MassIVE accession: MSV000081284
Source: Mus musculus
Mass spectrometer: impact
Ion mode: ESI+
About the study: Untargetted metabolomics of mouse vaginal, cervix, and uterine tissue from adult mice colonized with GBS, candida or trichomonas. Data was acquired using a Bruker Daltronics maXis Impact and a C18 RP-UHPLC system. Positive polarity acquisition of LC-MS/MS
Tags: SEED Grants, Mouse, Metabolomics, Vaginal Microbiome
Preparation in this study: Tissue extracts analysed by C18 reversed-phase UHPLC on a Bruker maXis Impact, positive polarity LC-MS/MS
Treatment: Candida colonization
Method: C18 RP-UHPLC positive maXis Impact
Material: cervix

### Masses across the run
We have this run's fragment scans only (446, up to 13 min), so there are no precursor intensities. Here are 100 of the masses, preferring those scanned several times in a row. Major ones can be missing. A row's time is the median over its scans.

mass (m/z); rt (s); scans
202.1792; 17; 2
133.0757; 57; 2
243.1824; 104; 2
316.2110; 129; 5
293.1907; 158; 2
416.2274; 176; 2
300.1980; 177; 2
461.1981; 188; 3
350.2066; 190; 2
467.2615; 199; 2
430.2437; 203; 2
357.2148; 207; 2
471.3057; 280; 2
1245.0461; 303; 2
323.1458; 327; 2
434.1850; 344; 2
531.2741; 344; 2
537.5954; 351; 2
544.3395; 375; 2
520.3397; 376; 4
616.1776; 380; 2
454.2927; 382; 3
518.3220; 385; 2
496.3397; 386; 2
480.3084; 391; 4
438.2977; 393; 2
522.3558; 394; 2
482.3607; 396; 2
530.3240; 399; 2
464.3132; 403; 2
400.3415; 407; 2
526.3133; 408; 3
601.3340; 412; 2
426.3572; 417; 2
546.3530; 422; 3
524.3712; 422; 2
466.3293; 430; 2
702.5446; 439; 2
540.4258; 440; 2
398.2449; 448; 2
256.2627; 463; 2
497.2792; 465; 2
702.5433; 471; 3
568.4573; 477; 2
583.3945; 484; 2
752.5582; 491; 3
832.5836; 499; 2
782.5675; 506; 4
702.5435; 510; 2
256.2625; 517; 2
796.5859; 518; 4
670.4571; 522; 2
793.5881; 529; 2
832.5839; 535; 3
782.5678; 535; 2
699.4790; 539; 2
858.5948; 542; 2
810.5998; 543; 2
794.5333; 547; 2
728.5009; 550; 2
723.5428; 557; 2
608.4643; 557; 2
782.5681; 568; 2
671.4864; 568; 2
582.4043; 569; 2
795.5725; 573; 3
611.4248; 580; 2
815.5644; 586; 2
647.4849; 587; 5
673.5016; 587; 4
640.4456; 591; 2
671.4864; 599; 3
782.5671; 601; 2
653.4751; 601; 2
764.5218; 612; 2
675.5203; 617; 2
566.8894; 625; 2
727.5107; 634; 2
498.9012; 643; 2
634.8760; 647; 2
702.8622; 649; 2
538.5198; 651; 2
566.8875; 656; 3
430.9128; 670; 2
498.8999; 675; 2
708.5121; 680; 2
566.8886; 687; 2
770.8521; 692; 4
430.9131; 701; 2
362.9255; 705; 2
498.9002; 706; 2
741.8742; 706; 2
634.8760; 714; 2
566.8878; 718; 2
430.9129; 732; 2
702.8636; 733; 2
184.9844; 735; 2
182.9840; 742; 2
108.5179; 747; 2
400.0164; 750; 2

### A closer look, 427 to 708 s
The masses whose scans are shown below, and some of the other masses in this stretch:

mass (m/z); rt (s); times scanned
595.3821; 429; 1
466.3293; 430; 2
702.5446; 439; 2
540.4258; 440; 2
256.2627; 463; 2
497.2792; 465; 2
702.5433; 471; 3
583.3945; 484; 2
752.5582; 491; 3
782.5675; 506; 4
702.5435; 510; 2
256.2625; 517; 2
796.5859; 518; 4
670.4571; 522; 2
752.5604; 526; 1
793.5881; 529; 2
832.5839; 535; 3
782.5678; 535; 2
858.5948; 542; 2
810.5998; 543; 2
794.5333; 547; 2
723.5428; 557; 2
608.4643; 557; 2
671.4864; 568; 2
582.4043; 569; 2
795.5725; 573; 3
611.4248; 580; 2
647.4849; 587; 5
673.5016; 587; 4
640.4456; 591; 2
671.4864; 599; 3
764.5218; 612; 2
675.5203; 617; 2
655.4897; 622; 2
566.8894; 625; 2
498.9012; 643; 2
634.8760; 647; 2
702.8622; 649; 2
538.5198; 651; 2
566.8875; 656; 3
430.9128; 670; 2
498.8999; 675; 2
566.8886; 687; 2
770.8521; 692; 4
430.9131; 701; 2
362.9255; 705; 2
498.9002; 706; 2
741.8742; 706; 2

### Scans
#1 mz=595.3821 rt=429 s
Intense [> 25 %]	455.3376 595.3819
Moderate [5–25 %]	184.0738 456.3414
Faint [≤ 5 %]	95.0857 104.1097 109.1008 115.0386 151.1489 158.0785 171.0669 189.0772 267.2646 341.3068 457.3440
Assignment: Low-mass fragments fit 115.0386 C5H7O3+, 109.1008 C8H13+, 95.0857 C7H11+.

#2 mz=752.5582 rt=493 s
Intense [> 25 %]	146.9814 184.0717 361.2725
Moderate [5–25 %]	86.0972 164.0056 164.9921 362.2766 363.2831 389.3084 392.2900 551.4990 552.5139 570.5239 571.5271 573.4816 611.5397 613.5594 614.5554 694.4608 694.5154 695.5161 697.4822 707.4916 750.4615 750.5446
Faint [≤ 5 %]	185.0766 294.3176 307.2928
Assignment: Tentative composition C43H79NO7P+.

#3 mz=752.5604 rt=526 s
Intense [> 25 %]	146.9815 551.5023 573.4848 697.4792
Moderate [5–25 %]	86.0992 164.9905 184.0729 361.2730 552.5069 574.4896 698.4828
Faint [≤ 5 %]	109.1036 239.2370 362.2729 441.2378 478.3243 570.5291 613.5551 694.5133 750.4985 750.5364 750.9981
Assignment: Tentative composition C43H79NO7P+. Some main peaks are unassigned, so the spectrum may be mixed.

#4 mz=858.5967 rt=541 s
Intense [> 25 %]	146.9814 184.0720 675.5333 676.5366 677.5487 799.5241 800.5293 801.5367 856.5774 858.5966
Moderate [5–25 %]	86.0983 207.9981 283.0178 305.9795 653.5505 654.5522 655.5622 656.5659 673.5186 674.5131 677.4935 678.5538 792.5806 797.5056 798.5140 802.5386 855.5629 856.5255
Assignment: A weak lead: PC 40:5, C48H86NO8P, [M+Na]+.
Assigned peaks:
  146.9814 C2H5NaO4P+
  207.9981 C3H8NNaO6P+
  653.5505 C43H73O4+
  655.5622 C41H76NaO4+
  799.5241 C45H77NaO8P+
  800.5293 C45H78NaO8P+•
  858.5966 precursor

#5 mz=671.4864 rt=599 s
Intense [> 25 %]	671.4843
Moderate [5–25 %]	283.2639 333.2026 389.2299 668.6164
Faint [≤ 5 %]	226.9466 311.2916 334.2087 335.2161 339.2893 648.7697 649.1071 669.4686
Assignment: Ion formula C39H68NaO7+; adduct and structure open. A better scan would help confirm this.

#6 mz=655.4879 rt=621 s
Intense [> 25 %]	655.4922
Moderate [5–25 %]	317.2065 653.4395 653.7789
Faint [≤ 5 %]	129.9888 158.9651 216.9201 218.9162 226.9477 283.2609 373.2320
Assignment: Tentative composition C39H68NaO6+. A better scan would help confirm this.

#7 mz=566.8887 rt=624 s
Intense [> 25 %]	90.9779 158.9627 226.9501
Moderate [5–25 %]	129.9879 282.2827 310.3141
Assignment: Likely salt cluster ion.

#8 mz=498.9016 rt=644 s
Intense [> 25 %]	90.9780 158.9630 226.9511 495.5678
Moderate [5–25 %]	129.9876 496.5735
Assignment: Likely salt cluster ion.

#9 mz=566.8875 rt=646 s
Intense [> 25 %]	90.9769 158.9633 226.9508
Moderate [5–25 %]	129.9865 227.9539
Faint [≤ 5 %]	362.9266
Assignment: Likely salt cluster ion.

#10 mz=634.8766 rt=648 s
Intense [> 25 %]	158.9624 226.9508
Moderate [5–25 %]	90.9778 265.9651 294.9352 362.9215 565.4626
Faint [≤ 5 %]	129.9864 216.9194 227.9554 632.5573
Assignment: Likely salt cluster ion.

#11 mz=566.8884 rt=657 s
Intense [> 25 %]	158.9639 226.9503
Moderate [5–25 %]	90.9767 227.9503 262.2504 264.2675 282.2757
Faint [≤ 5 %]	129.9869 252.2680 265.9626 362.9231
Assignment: Likely salt cluster ion.

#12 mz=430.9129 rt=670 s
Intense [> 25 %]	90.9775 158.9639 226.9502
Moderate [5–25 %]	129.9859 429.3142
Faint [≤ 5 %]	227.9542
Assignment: Likely salt cluster ion.

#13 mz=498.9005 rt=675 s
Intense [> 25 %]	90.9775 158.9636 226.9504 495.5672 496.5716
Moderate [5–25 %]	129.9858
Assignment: Likely salt cluster ion.

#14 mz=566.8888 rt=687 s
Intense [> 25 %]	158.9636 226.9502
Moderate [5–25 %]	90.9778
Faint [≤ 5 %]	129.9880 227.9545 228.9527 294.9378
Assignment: Likely salt cluster ion.

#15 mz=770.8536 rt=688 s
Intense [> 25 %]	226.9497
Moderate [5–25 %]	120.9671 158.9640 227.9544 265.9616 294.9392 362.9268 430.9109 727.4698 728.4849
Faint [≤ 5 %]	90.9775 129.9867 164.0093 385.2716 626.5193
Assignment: Likely salt cluster ion. A better scan would help confirm this.

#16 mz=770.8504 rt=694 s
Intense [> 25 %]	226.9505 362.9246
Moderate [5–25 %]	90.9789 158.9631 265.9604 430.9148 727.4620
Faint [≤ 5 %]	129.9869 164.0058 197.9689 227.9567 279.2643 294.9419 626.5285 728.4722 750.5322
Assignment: Likely salt cluster ion. A better scan would help confirm this.

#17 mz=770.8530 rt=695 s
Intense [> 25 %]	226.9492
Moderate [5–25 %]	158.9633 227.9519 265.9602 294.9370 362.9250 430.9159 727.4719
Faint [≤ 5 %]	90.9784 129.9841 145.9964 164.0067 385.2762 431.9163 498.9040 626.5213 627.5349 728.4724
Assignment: Likely salt cluster ion. A better scan would help confirm this.

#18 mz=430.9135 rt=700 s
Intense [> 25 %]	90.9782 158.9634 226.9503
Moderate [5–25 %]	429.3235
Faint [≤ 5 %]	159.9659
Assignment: Likely salt cluster ion.

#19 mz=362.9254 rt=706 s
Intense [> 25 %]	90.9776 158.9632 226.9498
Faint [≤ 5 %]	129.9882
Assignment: Likely salt cluster ion.

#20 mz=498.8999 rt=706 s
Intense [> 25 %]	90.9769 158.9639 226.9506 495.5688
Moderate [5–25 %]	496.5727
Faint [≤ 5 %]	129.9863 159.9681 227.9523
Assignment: Likely salt cluster ion.

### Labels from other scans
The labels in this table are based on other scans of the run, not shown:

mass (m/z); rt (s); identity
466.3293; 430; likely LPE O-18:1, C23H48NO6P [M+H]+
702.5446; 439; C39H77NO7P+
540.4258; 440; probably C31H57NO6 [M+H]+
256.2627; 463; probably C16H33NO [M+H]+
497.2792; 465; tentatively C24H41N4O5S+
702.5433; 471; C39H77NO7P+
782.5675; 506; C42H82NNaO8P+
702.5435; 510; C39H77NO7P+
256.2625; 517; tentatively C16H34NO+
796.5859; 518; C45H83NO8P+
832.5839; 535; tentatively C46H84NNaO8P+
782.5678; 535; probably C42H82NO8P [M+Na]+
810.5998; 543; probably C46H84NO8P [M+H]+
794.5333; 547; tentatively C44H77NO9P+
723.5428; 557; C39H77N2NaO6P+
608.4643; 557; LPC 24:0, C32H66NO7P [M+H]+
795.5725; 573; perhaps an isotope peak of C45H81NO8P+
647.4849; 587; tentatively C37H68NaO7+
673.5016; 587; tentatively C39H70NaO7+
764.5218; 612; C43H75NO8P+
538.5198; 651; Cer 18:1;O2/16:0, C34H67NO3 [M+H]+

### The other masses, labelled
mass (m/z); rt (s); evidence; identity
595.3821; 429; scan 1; unknown
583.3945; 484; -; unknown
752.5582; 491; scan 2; tentatively C43H79NO7P+
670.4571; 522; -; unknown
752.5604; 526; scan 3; tentatively C43H79NO7P+ (the spectrum may be mixed)
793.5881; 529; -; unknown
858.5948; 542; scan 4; tentatively PC 40:5, C48H86NO8P [M+Na]+
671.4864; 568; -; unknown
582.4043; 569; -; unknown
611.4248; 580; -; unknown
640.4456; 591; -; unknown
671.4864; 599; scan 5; probably C39H68NaO7+
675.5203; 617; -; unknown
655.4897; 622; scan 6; tentatively C39H68NaO6+
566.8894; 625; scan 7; probably a salt cluster ion
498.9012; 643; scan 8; probably a salt cluster ion
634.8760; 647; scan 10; probably a salt cluster ion
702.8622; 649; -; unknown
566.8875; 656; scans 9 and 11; probably a salt cluster ion
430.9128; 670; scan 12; probably a salt cluster ion
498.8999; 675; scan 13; probably a salt cluster ion
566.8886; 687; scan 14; probably a salt cluster ion
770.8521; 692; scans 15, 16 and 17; probably a salt cluster ion
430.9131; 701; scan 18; probably a salt cluster ion
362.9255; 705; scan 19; probably a salt cluster ion
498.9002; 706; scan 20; probably a salt cluster ion
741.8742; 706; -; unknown